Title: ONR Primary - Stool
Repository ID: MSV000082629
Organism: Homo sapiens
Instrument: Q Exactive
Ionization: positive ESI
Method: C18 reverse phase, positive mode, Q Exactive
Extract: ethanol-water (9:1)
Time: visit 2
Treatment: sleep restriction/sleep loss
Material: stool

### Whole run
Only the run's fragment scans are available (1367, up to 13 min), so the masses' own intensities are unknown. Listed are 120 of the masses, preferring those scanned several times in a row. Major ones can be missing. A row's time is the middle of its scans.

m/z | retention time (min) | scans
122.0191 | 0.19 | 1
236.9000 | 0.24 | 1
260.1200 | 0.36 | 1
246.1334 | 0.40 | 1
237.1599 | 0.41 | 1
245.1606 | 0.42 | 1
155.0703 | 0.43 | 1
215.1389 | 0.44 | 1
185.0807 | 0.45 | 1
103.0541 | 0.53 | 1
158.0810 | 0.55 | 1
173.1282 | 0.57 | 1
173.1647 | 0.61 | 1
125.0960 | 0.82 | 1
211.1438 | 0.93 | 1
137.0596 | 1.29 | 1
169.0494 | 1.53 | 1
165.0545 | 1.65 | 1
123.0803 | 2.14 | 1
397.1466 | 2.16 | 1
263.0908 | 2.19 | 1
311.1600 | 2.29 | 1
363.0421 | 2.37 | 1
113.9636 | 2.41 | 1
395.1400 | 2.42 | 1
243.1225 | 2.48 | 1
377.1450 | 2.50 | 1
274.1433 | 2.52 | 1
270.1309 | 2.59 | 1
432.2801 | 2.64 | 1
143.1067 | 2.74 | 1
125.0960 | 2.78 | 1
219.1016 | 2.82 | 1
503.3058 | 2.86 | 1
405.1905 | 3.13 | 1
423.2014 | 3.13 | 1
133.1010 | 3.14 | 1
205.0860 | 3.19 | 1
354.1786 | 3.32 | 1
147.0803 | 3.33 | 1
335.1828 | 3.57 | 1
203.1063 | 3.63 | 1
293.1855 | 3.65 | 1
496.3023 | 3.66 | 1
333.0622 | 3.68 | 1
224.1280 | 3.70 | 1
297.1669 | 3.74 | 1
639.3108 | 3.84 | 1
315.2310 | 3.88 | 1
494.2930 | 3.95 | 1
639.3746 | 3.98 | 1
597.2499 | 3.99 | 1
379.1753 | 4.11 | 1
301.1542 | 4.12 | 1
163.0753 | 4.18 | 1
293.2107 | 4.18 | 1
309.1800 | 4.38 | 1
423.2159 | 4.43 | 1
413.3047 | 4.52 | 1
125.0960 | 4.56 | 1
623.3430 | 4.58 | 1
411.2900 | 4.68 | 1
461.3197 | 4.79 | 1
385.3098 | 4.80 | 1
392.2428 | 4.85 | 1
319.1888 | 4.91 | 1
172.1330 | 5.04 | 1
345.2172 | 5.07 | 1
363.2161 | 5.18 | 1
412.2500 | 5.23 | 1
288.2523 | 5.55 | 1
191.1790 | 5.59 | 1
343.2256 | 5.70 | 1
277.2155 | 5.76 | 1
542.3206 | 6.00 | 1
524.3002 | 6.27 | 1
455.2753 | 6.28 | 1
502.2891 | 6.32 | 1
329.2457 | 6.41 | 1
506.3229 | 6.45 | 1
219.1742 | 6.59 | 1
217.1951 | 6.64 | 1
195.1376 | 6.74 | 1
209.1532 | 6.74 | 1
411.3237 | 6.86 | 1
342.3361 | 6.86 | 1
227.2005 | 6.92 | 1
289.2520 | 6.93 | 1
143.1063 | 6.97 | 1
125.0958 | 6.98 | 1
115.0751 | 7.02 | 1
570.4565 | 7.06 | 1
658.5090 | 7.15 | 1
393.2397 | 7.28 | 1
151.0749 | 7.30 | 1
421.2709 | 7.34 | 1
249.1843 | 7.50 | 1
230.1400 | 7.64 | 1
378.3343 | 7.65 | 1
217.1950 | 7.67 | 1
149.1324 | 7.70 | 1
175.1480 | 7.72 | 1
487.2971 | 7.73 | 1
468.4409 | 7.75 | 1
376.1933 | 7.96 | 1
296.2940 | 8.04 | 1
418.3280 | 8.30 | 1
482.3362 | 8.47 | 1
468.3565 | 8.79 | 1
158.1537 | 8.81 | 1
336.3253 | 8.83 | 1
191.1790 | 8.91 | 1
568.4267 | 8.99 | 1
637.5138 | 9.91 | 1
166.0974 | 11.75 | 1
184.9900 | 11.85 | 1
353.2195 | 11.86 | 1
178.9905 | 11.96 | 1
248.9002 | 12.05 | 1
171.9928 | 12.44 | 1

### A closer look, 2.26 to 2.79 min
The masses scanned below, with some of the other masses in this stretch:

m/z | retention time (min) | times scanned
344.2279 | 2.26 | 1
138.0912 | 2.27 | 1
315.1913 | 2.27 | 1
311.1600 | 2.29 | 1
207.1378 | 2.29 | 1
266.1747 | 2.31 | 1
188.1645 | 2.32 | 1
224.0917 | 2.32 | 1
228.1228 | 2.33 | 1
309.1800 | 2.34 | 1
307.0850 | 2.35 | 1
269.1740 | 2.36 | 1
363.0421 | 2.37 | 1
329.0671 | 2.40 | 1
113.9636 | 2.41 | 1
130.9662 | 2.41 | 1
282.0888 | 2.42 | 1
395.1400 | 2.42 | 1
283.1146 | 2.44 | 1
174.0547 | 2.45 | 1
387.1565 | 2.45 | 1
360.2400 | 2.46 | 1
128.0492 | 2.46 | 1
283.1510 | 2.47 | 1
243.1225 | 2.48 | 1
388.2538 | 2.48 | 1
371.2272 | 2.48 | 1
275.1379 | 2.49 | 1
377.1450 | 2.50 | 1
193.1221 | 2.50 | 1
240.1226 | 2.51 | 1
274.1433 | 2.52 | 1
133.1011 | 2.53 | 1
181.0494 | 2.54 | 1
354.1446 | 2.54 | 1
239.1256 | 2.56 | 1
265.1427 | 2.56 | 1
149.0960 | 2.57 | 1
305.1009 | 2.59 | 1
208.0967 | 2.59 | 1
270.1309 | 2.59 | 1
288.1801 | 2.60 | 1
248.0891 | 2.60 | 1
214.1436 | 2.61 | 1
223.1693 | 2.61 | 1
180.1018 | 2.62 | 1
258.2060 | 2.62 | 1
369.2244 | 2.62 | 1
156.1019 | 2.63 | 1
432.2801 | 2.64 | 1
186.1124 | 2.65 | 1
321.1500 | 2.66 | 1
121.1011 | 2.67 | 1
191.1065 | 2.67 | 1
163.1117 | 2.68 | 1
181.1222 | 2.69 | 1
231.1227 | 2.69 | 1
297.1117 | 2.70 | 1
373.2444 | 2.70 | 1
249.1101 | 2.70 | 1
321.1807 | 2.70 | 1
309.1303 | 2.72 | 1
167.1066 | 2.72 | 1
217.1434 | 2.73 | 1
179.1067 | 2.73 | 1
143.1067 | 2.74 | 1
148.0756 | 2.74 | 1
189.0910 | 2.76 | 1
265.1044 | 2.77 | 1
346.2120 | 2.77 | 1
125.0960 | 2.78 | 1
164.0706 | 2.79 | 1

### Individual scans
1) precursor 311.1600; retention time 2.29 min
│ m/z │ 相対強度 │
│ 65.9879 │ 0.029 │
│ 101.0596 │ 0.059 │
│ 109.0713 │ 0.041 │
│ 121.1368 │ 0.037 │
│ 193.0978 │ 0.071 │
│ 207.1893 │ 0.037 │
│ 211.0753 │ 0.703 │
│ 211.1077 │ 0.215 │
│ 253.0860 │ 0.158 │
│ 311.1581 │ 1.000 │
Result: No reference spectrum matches. Tentative formulas, best first: C15H23N2O5+, score 0.54. If right, neutral C15H22N2O5, [M+H]+. Assuming C15H23N2O5+: peaks explained: 211.1077 C10H15N2O3+, 211.0753 C14H11O2+, 193.0978 C10H13N2O2+, 101.0596 C5H9O2+.

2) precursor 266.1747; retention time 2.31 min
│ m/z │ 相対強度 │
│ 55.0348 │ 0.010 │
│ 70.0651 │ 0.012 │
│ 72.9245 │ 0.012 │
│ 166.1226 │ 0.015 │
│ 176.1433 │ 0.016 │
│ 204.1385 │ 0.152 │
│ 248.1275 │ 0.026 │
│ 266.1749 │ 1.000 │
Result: The ion is C15H24NO3+. (p = 0.99).
Fragment ions:
- 266.1749 C15H24NO3+ precursor
- 204.1385 C13H18NO+ (C2H6O2 lost)
- 176.1433 C12H18N+ (C3H6O3 lost)
- 166.1226 C10H16NO+
- 70.0651 C4H8N+

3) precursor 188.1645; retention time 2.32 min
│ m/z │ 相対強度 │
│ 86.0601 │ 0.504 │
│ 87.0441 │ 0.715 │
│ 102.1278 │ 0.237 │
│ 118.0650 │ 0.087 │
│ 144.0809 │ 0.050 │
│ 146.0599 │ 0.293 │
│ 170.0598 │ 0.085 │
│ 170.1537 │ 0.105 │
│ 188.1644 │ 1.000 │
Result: C10H21NO2, [M+H]+, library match (level 2). SMILES CCCCCCNCCCC(=O)O.
Fragment ions:
- 188.1644 C10H22NO2+ precursor
- 170.1537 C10H20NO+ (H2O lost)
- 102.1278 C6H16N+ from *NCCCCCC
- 87.0441 C4H7O2+ from *CCCC(=O)O
- 86.0601 C4H8NO+

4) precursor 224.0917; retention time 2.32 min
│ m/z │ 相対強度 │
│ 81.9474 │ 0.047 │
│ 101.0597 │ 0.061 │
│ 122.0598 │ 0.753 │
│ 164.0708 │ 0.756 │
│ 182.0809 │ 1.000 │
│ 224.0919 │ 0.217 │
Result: Ion C11H14NO4+, likely [M+H]+ of C11H13NO4; structure open. (p = 0.97).
Ranked candidates for C11H13NO4 [M+H]+:
- 3-(3-acetamido-4-hydroxyphenyl)propanoic acid, CC(=O)Nc1cc(CCC(=O)O)ccc1O (0.26)
- none of these (0.74)
Fragment ions:
- 224.0919 C11H14NO4+ precursor
- 182.0809 C9H12NO3+ (C2H2O lost)
- 164.0708 C9H10NO2+ (C2H4O2 lost)
- 122.0598 C7H8NO+
- 101.0597 C5H9O2+

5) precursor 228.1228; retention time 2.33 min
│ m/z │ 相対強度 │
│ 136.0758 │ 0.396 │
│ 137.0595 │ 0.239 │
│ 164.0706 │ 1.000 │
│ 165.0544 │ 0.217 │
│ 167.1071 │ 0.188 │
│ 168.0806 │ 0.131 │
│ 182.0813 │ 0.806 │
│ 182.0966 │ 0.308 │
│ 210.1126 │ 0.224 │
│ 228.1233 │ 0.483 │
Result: Ion C11H18NO4+, likely [M+H]+ of C11H17NO4; structure open. (p = 0.92).
Fragment ions:
- 228.1233 C11H18NO4+ precursor
- 210.1126 C11H16NO3+ (H2O lost)
- 182.0813 C9H12NO3+ (C2H6O lost)
- 167.1071 C10H15O2+ (CH3NO2 lost)
- 165.0544 C9H9O3+
- 164.0706 C9H10NO2+
- 137.0595 C8H9O2+ (C3H9NO2 lost)
- 136.0758 C8H10NO+ (C3H8O3 lost)

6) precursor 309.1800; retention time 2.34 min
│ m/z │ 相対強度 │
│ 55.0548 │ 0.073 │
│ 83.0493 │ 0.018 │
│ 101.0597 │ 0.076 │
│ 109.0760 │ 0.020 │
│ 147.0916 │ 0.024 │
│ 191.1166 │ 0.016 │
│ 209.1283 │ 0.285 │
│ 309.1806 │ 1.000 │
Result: Tentative composition C16H25N2O4+. (p = 0.58).
Fragment ions:
- 309.1806 C16H25N2O4+ precursor
- 209.1283 C11H17N2O2+
- 147.0916 C9H11N2+
- 109.0760 C6H9N2+
- 101.0597 C5H9O2+
- 83.0493 C5H7O+
- 55.0548 C4H7+

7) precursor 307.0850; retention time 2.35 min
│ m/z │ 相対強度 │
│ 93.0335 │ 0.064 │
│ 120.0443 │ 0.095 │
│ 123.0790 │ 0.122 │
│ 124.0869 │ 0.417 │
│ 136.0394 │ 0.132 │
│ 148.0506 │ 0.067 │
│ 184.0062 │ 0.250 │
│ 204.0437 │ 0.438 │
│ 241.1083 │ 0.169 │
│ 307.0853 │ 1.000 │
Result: [M+H]+ of C13H14N4O3S, probably Cc1cc(C)nc(NS(=O)(=O)c2ccc(NC=O)cc2)n1. (p = 0.73). Likely class: Benzene and substituted derivatives.
Ranked candidates for C13H14N4O3S [M+H]+:
- Cc1cc(C)nc(NS(=O)(=O)c2ccc(NC=O)cc2)n1 (0.73)
- none of these (0.27)
Fragment ions:
- 307.0853 C13H15N4O3S+ precursor
- 241.1083 C13H13N4O+ (H2O2S lost)
- 204.0437 C6H10N3O3S+
- 184.0062 C7H6NO3S+ from *S(=O)(=O)c1ccc(NC=O)cc1
- 148.0506 C7H6N3O+
- 136.0394 C7H6NO2+
- 124.0869 C6H10N3+ from *Nc1nc(C)cc(C)n1
- 123.0790 C6H9N3+•
- 120.0443 C7H6NO+ from *c1ccc(NC=O)cc1
- 93.0335 C6H5O+

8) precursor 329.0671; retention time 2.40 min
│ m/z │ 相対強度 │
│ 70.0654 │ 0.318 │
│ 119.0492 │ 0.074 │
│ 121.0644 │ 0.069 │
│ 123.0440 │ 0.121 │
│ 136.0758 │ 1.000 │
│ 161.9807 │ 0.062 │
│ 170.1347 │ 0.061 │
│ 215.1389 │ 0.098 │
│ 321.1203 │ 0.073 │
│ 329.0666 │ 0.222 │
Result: Elutes with scan 7, and the two masses fit one molecule, C13H14N4O3S, as [M+H]+ there and [M+Na]+ here. Tentatively Cc1cc(C)nc(NS(=O)(=O)c2ccc(NC=O)cc2)n1 (C13H14N4O3S, [M+Na]+). (p = 0.67). Likely class: Benzene and substituted derivatives. This ion alone may not settle the call.
Fragment ions:
- 329.0666 C13H14N4NaO3S+ precursor
- 136.0758 C8H10NO+
- 123.0440 C7H7O2+
- 121.0644 C8H9O+
- 119.0492 C8H7O+
- 70.0654 C4H8N+

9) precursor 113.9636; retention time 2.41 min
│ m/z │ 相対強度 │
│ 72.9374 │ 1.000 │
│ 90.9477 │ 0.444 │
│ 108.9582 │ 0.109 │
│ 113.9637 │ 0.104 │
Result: Likely iron adduct ion: FeC2H4NO+. (p = 0.97)

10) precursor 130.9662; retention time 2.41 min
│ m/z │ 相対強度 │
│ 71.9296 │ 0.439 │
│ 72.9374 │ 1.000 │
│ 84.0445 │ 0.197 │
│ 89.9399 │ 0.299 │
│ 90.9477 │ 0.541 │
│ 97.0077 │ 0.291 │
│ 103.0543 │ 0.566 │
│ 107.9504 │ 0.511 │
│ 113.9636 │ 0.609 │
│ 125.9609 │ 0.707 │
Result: Reads as inorganic or metal-containing ion. (p = 0.80)

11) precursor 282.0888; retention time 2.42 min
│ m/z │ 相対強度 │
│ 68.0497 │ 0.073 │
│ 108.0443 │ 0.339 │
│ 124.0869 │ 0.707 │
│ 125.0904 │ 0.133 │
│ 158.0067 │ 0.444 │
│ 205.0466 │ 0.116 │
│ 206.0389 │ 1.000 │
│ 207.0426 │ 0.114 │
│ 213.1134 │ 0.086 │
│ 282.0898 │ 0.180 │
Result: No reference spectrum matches. No confident formula. Small ions: 124.0869 C6H10N3+, 108.0443 C6H6NO+, 68.0497 C4H6N+.

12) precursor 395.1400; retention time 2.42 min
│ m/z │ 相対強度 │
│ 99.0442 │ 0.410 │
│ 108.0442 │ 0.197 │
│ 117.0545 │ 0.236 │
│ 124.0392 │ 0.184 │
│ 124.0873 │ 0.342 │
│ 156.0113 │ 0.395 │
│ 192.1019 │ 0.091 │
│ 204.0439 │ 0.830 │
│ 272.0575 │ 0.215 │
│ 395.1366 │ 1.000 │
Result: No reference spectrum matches. Tentative formulas, best first: C22H20FN2O4+, score 0.27. Small ions: 124.0392 C6H6NO2+, 117.0545 C5H9O3+, 108.0442 C6H6NO+, 99.0442 C5H7O2+.

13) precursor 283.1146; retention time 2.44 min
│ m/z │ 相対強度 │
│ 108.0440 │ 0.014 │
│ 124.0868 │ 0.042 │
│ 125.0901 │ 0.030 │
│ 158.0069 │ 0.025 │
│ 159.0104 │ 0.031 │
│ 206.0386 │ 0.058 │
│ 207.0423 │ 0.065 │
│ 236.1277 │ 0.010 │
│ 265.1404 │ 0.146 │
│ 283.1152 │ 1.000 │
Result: Tentative composition C12H20NaO6+. This scan alone may not settle the call.

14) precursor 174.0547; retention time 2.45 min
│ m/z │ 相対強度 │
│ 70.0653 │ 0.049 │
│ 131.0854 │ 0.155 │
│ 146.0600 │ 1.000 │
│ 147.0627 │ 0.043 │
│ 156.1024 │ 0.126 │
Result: The ion is C10H8NO2+. This ion alone may not settle the call. (p = 0.95).
Fragment ions:
- 146.0600 C9H8NO+ (CO lost)

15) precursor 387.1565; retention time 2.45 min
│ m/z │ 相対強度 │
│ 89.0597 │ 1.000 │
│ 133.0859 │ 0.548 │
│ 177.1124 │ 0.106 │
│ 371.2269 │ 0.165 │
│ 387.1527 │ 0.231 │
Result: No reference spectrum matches. Tentative formulas, best first: C18H28O7P+, score 0.38. Small ions: 133.0859 C6H13O3+, 89.0597 C4H9O2+. Often a marker: 133.0859 (polyethylene glycol unit), 89.0597 (polyethylene glycol unit); isomers are possible.

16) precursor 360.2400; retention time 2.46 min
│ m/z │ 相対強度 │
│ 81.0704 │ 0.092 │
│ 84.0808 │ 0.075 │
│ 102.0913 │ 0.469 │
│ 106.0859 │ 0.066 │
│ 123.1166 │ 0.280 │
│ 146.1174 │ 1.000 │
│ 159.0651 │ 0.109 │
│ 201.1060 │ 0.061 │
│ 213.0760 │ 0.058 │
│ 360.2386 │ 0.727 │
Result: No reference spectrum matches. No confident formula. Small ions: 146.1174 C7H16NO2+, 123.1166 C9H15+, 106.0859 C4H12NO2+, 102.0913 C5H12NO+, 84.0808 C5H10N+, 81.0704 C6H9+.

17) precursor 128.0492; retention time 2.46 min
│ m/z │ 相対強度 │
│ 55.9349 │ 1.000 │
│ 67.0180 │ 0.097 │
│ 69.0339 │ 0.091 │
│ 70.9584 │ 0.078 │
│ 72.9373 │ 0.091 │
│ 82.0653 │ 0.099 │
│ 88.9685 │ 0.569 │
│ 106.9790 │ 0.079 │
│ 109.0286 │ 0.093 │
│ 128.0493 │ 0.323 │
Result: Tentative composition C9H6N+. This ion alone may not settle the call. Much of the strong signal is not assigned to this ion.

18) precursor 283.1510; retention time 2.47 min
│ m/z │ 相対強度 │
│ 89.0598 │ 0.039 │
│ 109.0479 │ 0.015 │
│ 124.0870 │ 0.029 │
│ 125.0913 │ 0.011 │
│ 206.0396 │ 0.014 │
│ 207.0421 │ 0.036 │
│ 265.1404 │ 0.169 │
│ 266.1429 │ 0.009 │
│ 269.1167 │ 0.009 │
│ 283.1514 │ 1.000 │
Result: Ion C13H24NaO5+, likely [M+Na]+ of C13H24O5; structure open. This scan alone may not settle the call. (p = 0.72).
Fragment ions:
- 283.1514 C13H24NaO5+ precursor
- 265.1404 C13H22NaO4+ (H2O lost)
- 89.0598 C4H9O2+

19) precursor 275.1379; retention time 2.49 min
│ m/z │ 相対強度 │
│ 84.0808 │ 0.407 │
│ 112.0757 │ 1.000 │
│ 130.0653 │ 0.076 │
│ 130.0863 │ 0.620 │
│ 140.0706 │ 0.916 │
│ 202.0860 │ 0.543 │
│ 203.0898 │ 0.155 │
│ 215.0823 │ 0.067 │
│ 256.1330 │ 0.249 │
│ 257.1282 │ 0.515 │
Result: Ion C15H19N2O3+, likely [M+H]+ of C15H18N2O3; structure open. (p = 0.87).
Fragment ions:
- 257.1282 C15H17N2O2+ (H2O lost)
- 215.0823 C12H11N2O2+ (C3H8O lost)
- 202.0860 C12H12NO2+ (C3H7NO lost)
- 140.0706 C7H10NO2+
- 130.0863 C6H12NO2+
- 130.0653 C9H8N+
- 112.0757 C6H10NO+
- 84.0808 C5H10N+

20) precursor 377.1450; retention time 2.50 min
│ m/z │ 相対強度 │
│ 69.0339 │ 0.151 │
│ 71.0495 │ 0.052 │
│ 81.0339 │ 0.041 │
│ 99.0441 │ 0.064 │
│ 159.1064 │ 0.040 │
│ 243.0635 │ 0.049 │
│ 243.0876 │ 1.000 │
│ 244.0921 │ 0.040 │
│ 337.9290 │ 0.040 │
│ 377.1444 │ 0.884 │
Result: [M+H]+ of C17H20N4O6. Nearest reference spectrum Riboflavin, Cc1cc2nc3c(=O)[nH]c(=O)nc-3n(CC(O)C(O)C(O)CO)c2cc1C; the fit is partial, so an isomer is as likely.
Fragment ions:
- 377.1444 C17H21N4O6+ precursor
- 243.0876 C12H11N4O2+
- 99.0441 C5H7O2+
- 81.0339 C5H5O+
- 71.0495 C4H7O+
- 69.0339 C4H5O+

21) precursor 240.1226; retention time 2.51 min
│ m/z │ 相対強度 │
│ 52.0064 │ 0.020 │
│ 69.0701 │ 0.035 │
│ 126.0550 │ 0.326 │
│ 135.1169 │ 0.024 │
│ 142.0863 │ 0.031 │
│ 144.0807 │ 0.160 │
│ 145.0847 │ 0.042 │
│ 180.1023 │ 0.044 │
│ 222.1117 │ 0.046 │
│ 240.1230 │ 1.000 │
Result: Ion C12H18NO4+, likely [M+H]+ of C12H17NO4; structure open. (p = 0.95).
Fragment ions:
- 240.1230 C12H18NO4+ precursor
- 222.1117 C12H16NO3+ (H2O lost)
- 180.1023 C10H14NO2+ (C2H4O2 lost)
- 144.0807 C10H10N+
- 142.0863 C7H12NO2+ (C5H6O2 lost)
- 135.1169 C10H15+
- 126.0550 C6H8NO2+
- 69.0701 C5H9+

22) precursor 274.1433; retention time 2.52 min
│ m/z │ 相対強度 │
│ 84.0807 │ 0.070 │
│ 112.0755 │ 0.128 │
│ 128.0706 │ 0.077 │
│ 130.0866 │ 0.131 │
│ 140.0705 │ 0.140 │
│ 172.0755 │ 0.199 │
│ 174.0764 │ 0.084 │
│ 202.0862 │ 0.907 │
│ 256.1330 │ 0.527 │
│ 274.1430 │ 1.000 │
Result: Ion C16H20NO3+, likely [M+H]+ of C16H19NO3; structure open. (p = 0.80).
Ranked candidates:
- Edulinine, COc1c(CC(O)C(C)(C)O)c(=O)n(C)c2ccccc12 as [M+H-H2O]+ (0.08)
- Orijanone, COc1c(CC(=O)C(C)C)c(=O)n(C)c2ccccc12 as [M+H]+ (0.07)
- COc1c2c(nc3c(C)cccc13)OC(C(C)(C)O)C2 as [M+H]+ (in silico) (0.04)
- COc1c(CC2OC2(C)C)c(=O)n(C)c2ccccc12 as [M+H]+ (0.04)
- none of these (0.77)
Fragment ions:
- 274.1430 C16H20NO3+ precursor
- 256.1330 C16H18NO2+ (H2O lost)
- 202.0862 C12H12NO2+ (C4H8O lost)
- 172.0755 C11H10NO+
- 140.0705 C7H10NO2+
- 130.0866 C6H12NO2+
- 128.0706 C6H10NO2+
- 112.0755 C6H10NO+
- 84.0807 C5H10N+

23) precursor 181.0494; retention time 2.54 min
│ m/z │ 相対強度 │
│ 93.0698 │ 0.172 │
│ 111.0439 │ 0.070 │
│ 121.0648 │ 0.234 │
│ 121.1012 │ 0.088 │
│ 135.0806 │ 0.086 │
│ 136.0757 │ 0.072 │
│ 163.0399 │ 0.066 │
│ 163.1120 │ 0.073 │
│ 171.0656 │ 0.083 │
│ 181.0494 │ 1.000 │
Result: Ion C9H9O4+, likely [M+H]+ of C9H8O4; structure open. (p = 0.83).
Ranked candidates for C9H8O4 [M+H]+:
- Aspirin, CC(=O)Oc1ccccc1C(=O)O (0.05)
- 4-acetoxybenzoic acid, CC(=O)Oc1ccc(C(=O)O)cc1 (0.04)
- 4,11-dioxatricyclo[6.2.1.01,6]undec-9-ene-3,5-dione, O=C1CC23C=CC(CC2C(=O)O1)O3 (0.03)
- none of these (0.88)
Fragment ions:
- 181.0494 C9H9O4+ precursor
- 163.0399 C9H7O3+ (H2O lost)
- 111.0439 C6H7O2+ (C3H2O2 lost)
- 93.0698 C7H9+ (C2O4 lost)

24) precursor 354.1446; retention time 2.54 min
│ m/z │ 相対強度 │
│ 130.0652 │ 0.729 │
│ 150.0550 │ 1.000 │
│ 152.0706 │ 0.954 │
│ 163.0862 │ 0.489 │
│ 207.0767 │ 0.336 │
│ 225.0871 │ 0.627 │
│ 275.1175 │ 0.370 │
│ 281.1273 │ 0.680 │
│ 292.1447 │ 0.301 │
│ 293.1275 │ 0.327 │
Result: Ion C19H20N3O4+, likely [M+H]+ of C19H19N3O4; structure open. (p = 0.86).
Ranked candidates for C19H19N3O4 [M+H]+:
- Cc1ncc(CO)c(C2NC(C(=O)O)Cc3c2[nH]c2ccccc32)c1O (0.46)
- Cc1ncc(CO)c(C=NC(Cc2c[nH]c3ccccc23)C(=O)O)c1O (0.09)
- O=C(O)C1=CC(=CC=NC(Cc2c[nH]c3ccccc23)C(=O)O)CCN1 (0.03)
- none of these (0.42)
Fragment ions:
- 293.1275 C18H17N2O2+ (CH3NO2 lost)
- 292.1447 C18H18N3O+ (CH2O3 lost)
- 281.1273 C17H17N2O2+ (C2H3NO2 lost)
- 275.1175 C18H15N2O+ (CH5NO3 lost)
- 225.0871 C10H13N2O4+
- 207.0767 C10H11N2O3+
- 163.0862 C9H11N2O+
- 152.0706 C8H10NO2+
- 150.0550 C8H8NO2+
- 130.0652 C9H8N+

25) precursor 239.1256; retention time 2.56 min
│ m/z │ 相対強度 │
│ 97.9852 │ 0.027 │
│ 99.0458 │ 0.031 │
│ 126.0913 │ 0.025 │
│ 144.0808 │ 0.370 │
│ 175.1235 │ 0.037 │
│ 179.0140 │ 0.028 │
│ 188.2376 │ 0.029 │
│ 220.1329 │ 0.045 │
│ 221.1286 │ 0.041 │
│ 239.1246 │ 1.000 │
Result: Tentative composition C11H20NaO4+. This ion alone may not settle the call.

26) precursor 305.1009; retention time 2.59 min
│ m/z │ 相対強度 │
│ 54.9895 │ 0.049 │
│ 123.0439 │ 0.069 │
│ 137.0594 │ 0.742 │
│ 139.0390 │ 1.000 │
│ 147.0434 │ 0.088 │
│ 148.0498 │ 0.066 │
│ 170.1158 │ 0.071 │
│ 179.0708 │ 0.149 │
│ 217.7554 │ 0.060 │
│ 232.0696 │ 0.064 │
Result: Tentatively Symplocosidin, COc1cc(C2Oc3cc(O)cc(O)c3CC2O)ccc1O (C16H16O6, [M+H]+). (p = 0.57).
Ranked candidates for C16H16O6 [M+H]+:
- Symplocosidin, COc1cc(C2Oc3cc(O)cc(O)c3CC2O)ccc1O (0.57)
- 4'-O-Methylcatechin, COc1ccc(C2Oc3cc(O)cc(O)c3CC2O)cc1O (0.10)
- none of these (0.33)
Fragment ions:
- 179.0708 C10H11O3+
- 147.0434 C9H7O2+
- 139.0390 C7H7O3+
- 137.0594 C8H9O2+
- 123.0439 C7H7O2+

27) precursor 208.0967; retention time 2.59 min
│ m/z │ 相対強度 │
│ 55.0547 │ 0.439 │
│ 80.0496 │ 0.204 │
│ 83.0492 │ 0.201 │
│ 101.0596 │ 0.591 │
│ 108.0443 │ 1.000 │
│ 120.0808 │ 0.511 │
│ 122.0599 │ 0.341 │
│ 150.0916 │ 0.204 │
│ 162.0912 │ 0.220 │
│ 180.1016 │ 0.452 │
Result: The ion is C11H14NO3+. (p = 0.99).
Ranked candidates:
- 5-[2-formyl-5-(hydroxymethyl)pyrrol-1-yl]pentanoic acid, O=Cc1ccc(CO)n1CCCCC(=O)O as [M+H-H2O]+ (in silico) (0.06)
- CC(C)C1C(=O)OCc2ccc(C=O)n21 as [M+H]+ (0.06)
- CC(CC(=O)O)Cn1c(C=O)ccc1CO as [M+H-H2O]+ (in silico) (0.03)
- none of these (0.85)
Fragment ions:
- 180.1016 C10H14NO2+ (CO lost)
- 162.0912 C10H12NO+ (CH2O2 lost)
- 150.0916 C9H12NO+ (C2H2O2 lost)
- 122.0599 C7H8NO+ (C4H6O2 lost)
- 120.0808 C8H10N+ (C3H4O3 lost)
- 108.0443 C6H6NO+
- 101.0596 C5H9O2+
- 83.0492 C5H7O+
- 80.0496 C5H6N+
- 55.0547 C4H7+

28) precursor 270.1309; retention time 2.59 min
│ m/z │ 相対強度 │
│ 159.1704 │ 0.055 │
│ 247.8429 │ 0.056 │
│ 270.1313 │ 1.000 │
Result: The ion is C11H21NNaO5+. This ion alone may not settle the call.

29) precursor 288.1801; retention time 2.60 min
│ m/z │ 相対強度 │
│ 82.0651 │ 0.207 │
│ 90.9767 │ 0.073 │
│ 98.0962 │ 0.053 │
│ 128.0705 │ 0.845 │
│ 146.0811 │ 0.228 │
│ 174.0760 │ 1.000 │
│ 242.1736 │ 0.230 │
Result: Ion C14H26NO5+, likely [M+H]+ of C14H25NO5; structure open. (p = 0.99).
Fragment ions:
- 174.0760 C7H12NO4+
- 146.0811 C6H12NO3+
- 128.0705 C6H10NO2+
- 98.0962 C6H12N+
- 82.0651 C5H8N+

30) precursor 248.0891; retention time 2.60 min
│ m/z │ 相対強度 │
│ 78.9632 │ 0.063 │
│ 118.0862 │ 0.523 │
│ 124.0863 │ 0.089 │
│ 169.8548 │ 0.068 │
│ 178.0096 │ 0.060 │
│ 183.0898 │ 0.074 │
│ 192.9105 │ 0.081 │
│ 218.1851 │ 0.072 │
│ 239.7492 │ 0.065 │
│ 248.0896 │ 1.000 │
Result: Tentative composition C11H15NNaO4+. (p = 0.62).
Ranked candidates for C11H15NO4 [M+Na]+:
- Etilevodopa, CCOC(=O)C(N)Cc1ccc(O)c(O)c1 (0.15)
- none of these (0.85)
Fragment ions:
- 248.0896 C11H15NNaO4+ precursor
- 183.0898 C9H13NO3+•
- 118.0862 C5H12NO2+

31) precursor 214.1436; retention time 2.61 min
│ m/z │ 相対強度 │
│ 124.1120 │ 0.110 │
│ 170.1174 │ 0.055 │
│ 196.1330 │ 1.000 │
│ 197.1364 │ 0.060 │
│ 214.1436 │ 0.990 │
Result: The ion is C11H20NO3+. (p = 0.99).
Fragment ions:
- 214.1436 C11H20NO3+ precursor
- 196.1330 C11H18NO2+ (H2O lost)
- 170.1174 C9H16NO2+ (C2H4O lost)
- 124.1120 C8H14N+ (C3H6O3 lost)

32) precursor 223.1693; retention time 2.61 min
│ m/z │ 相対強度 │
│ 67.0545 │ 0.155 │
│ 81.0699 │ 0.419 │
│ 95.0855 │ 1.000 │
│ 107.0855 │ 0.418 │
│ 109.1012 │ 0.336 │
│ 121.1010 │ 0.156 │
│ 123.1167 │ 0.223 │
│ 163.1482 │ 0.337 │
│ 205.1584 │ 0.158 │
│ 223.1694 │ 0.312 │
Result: The ion is C14H23O2+. (p = 1.00).
Fragment ions:
- 223.1694 C14H23O2+ precursor
- 205.1584 C14H21O+ (H2O lost)
- 163.1482 C12H19+ (C2H4O2 lost)
- 123.1167 C9H15+
- 121.1010 C9H13+
- 109.1012 C8H13+
- 107.0855 C8H11+
- 95.0855 C7H11+
- 81.0699 C6H9+
- 67.0545 C5H7+

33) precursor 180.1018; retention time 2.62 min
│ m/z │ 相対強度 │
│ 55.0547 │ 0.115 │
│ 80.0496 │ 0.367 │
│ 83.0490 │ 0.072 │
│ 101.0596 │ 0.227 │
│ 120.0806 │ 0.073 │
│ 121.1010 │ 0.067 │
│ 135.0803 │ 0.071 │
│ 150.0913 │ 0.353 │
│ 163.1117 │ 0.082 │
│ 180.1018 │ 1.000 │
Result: The ion is C10H14NO2+. (p = 0.99).
Fragment ions:
- 180.1018 C10H14NO2+ precursor
- 150.0913 C9H12NO+ (CH2O lost)
- 135.0803 C9H11O+ (CH3NO lost)
- 121.1010 C9H13+ (CHNO2 lost)
- 120.0806 C8H10N+ (C2H4O2 lost)
- 101.0596 C5H9O2+ (C5H5N lost)
- 83.0490 C5H7O+ (C5H7NO lost)
- 80.0496 C5H6N+
- 55.0547 C4H7+

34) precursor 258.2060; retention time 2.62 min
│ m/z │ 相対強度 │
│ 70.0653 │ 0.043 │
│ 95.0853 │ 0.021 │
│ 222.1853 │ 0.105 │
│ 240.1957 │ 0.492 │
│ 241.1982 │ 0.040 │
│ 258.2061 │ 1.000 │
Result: Ion C14H28NO3+, likely [M+H]+ of C14H27NO3; structure open. (p = 0.95).
Ranked candidates for C14H27NO3 [M+H]+:
- CC1NC(CCCCCCCC(=O)O)CCC1O (0.21)
- none of these (0.79)
Fragment ions:
- 258.2061 C14H28NO3+ precursor
- 240.1957 C14H26NO2+ (H2O lost)
- 222.1853 C14H24NO+ (2 H2O lost)
- 95.0853 C7H11+
- 70.0653 C4H8N+

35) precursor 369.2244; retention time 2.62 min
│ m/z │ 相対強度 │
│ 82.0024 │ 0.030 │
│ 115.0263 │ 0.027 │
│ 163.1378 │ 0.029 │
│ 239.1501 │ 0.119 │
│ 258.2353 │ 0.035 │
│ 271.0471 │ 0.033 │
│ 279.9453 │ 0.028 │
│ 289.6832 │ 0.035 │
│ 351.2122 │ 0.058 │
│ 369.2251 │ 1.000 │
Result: Tentative composition C18H34NaO6+. This scan alone may not settle the call.

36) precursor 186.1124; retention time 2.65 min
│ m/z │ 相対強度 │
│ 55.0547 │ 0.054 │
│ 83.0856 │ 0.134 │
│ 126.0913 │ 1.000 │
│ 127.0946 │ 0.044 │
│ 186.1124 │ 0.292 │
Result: The ion is C9H16NO3+. (p = 0.99).
Fragment ions:
- 186.1124 C9H16NO3+ precursor
- 126.0913 C7H12NO+ (C2H4O2 lost)
- 83.0856 C6H11+
- 55.0547 C4H7+

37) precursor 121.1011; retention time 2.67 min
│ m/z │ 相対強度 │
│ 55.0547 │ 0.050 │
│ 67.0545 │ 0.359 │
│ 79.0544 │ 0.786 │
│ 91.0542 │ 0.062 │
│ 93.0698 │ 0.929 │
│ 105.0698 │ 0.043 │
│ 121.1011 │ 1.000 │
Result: The ion is C9H13+. (p = 1.00).
Fragment ions:
- 121.1011 C9H13+ precursor
- 105.0698 C8H9+ (CH4 lost)
- 93.0698 C7H9+ (C2H4 lost)
- 91.0542 C7H7+ (C2H6 lost)
- 79.0544 C6H7+ (C3H6 lost)
- 67.0545 C5H7+ (C4H6 lost)
- 55.0547 C4H7+ (C5H6 lost)

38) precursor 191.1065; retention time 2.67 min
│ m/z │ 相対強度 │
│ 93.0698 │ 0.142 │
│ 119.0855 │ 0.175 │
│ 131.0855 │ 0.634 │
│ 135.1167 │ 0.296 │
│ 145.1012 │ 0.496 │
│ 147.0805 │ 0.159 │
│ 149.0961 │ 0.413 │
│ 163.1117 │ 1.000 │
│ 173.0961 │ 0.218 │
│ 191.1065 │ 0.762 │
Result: The ion is C12H15O2+. (p = 1.00).
Fragment ions:
- 191.1065 C12H15O2+ precursor
- 173.0961 C12H13O+ (H2O lost)
- 163.1117 C11H15O+ (CO lost)
- 149.0961 C10H13O+ (C2H2O lost)
- 147.0805 C10H11O+ (C2H4O lost)
- 145.1012 C11H13+ (CH2O2 lost)
- 135.1167 C10H15+ (C2O2 lost)
- 131.0855 C10H11+ (C2H4O2 lost)
- 119.0855 C9H11+ (C3H4O2 lost)
- 93.0698 C7H9+ (C5H6O2 lost)

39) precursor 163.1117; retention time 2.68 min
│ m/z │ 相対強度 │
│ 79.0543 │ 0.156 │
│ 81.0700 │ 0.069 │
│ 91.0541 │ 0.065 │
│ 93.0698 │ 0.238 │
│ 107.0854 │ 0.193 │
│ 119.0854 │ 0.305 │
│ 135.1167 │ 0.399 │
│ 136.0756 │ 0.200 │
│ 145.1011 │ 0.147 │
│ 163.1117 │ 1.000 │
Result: The ion is C11H15O+. (p = 1.00).
Fragment ions:
- 163.1117 C11H15O+ precursor
- 145.1011 C11H13+ (H2O lost)
- 135.1167 C10H15+ (CO lost)
- 119.0854 C9H11+ (C2H4O lost)
- 107.0854 C8H11+ (C3H4O lost)
- 93.0698 C7H9+ (C4H6O lost)
- 91.0541 C7H7+ (C4H8O lost)
- 81.0700 C6H9+ (C5H6O lost)
- 79.0543 C6H7+ (C5H8O lost)

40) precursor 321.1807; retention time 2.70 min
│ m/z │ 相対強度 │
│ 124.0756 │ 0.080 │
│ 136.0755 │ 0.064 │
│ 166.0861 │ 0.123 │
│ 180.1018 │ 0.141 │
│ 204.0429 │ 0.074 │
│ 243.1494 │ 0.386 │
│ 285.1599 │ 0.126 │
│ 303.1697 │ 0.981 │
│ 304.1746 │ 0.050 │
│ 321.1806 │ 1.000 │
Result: C17H25N2O4+ fits the precursor's mass; [M+H]+ of C17H24N2O4. Structure not assigned.
Fragment ions:
- 321.1806 C17H25N2O4+ precursor
- 303.1697 C17H23N2O3+ (H2O lost)
- 285.1599 C17H21N2O2+ (2 H2O lost)
- 243.1494 C15H19N2O+ (C2H6O3 lost)
- 180.1018 C10H14NO2+
- 166.0861 C9H12NO2+
- 136.0755 C8H10NO+
- 124.0756 C7H10NO+

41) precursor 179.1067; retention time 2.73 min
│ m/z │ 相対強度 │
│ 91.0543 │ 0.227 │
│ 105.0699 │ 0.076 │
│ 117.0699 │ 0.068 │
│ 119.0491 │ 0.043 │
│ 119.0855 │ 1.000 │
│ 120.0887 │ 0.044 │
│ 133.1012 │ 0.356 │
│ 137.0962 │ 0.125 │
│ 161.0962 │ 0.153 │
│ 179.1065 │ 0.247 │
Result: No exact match. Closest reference: 3-hydroxy-4,6-nonadienoic acid, CCC=CC=CC(O)CC(=O)O ([M+H-H2O]+ 153.0910), shifted by +26.0157 (+C2H2). 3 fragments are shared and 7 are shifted. Ion formula C11H15O2+. Reads as C2H2 more (two carbons and a double bond). Treat the relationship as a lead only.
Fragment ions:
- 179.1065 C11H15O2+ precursor
- 161.0962 C11H13O+ (H2O lost)
- 137.0962 C9H13O+ (C2H2O lost)
- 133.1012 C10H13+ (CH2O2 lost)
- 119.0855 C9H11+ (C2H4O2 lost)
- 117.0699 C9H9+ (C2H6O2 lost)
- 105.0699 C8H9+ (C3H6O2 lost)
- 91.0543 C7H7+ (C4H8O2 lost)

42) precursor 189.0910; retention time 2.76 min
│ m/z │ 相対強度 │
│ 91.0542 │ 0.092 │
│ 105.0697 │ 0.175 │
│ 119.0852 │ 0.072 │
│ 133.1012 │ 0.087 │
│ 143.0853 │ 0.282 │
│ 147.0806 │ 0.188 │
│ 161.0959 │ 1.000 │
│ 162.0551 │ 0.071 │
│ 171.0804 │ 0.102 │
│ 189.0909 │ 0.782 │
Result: The ion is C12H13O2+. (p = 1.00).
Fragment ions:
- 189.0909 C12H13O2+ precursor
- 171.0804 C12H11O+ (H2O lost)
- 161.0959 C11H13O+ (CO lost)
- 147.0806 C10H11O+ (C2H2O lost)
- 143.0853 C11H11+ (CH2O2 lost)
- 133.1012 C10H13+ (C2O2 lost)
- 119.0852 C9H11+ (C3H2O2 lost)
- 105.0697 C8H9+ (C4H4O2 lost)
- 91.0542 C7H7+ (C5H6O2 lost)

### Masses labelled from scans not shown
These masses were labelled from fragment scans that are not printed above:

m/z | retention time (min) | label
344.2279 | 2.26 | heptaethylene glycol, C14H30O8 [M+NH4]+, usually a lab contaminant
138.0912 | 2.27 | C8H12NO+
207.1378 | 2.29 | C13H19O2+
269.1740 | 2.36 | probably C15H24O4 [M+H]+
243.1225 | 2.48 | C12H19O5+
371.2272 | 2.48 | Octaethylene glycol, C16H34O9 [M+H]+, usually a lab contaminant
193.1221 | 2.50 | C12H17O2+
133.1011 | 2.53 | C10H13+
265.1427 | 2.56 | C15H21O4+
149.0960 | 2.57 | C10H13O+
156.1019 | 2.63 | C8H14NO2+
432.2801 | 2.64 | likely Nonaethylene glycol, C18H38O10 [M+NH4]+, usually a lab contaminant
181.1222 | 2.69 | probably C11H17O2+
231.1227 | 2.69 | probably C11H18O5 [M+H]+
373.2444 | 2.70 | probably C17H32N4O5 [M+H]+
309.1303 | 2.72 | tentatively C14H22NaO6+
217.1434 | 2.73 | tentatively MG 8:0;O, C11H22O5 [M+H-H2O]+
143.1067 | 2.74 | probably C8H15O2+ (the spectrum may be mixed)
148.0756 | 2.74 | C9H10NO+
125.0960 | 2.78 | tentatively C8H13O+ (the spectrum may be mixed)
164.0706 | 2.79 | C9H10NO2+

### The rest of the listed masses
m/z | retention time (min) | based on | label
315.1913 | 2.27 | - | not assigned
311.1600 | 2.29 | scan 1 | not assigned
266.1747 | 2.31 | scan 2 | C15H24NO3+
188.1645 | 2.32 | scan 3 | putatively CCCCCCNCCCC(=O)O, C10H21NO2 [M+H]+
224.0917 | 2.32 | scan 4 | probably C11H13NO4 [M+H]+
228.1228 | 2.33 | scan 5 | probably C11H17NO4 [M+H]+
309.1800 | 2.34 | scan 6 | tentatively C16H25N2O4+
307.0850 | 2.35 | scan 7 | likely Cc1cc(C)nc(NS(=O)(=O)c2ccc(NC=O)cc2)n1, C13H14N4O3S [M+H]+
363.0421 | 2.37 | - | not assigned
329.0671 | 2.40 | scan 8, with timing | probably [M+Na]+ of the molecule that gives 307.0850 (likely Cc1cc(C)nc(NS(=O)(=O)c2ccc(NC=O)cc2)n1)
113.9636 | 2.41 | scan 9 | probably an iron adduct ion
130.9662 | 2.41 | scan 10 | probably an inorganic or metal-containing ion
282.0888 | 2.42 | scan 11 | not assigned
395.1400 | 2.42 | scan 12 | not assigned
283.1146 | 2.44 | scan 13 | tentatively C12H20NaO6+
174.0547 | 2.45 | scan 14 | probably C10H8NO2+
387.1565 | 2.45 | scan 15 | not assigned
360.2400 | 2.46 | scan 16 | not assigned
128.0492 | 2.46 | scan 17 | tentatively C9H6N+ (the spectrum may be mixed)
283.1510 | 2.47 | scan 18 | probably C13H24O5 [M+Na]+
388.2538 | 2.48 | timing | probably [M+NH4]+ of the molecule that gives 371.2272 (Octaethylene glycol), usually a lab contaminant
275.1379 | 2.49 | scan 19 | probably C15H18N2O3 [M+H]+
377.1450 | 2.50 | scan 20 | tentatively Riboflavin or an isomer, C17H20N4O6 [M+H]+
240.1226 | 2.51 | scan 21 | probably C12H17NO4 [M+H]+
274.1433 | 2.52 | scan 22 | probably C16H19NO3 [M+H]+
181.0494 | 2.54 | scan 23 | probably C9H8O4 [M+H]+
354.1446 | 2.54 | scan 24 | probably C19H19N3O4 [M+H]+
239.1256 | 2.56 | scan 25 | tentatively C11H20NaO4+
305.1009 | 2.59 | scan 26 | tentatively Symplocosidin, C16H16O6 [M+H]+
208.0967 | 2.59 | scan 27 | C11H14NO3+
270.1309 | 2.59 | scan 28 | probably C11H21NNaO5+
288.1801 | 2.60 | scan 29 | probably C14H25NO5 [M+H]+
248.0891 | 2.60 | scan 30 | tentatively C11H15NNaO4+
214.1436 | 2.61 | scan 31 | C11H20NO3+
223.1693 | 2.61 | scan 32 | C14H23O2+
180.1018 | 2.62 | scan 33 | C10H14NO2+
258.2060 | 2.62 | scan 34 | probably C14H27NO3 [M+H]+
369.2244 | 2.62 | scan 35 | tentatively C18H34NaO6+
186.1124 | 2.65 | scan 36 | C9H16NO3+
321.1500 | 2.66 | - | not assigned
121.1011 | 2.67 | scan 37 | C9H13+
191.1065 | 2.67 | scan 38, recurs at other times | C12H15O2+ (perhaps background, or a peak's tail)
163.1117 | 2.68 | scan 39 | C11H15O+
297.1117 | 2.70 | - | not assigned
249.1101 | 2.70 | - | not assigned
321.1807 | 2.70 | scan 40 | probably C17H24N2O4 [M+H]+
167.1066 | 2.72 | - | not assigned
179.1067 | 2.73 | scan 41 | C11H15O2+
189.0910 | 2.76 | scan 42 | C12H13O2+
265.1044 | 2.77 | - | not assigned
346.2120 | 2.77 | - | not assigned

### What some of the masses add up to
- At 2.35 min, 2 masses probably come from one molecule, likely Cc1cc(C)nc(NS(=O)(=O)c2ccc(NC=O)cc2)n1 (C13H14N4O3S): 307.0850 [M+H]+ and 329.0671 [M+Na]+.
- At 2.48 min, 2 masses probably come from one molecule, Octaethylene glycol (C16H34O9), usually a lab contaminant: 371.2272 [M+H]+ and 388.2538 [M+NH4]+.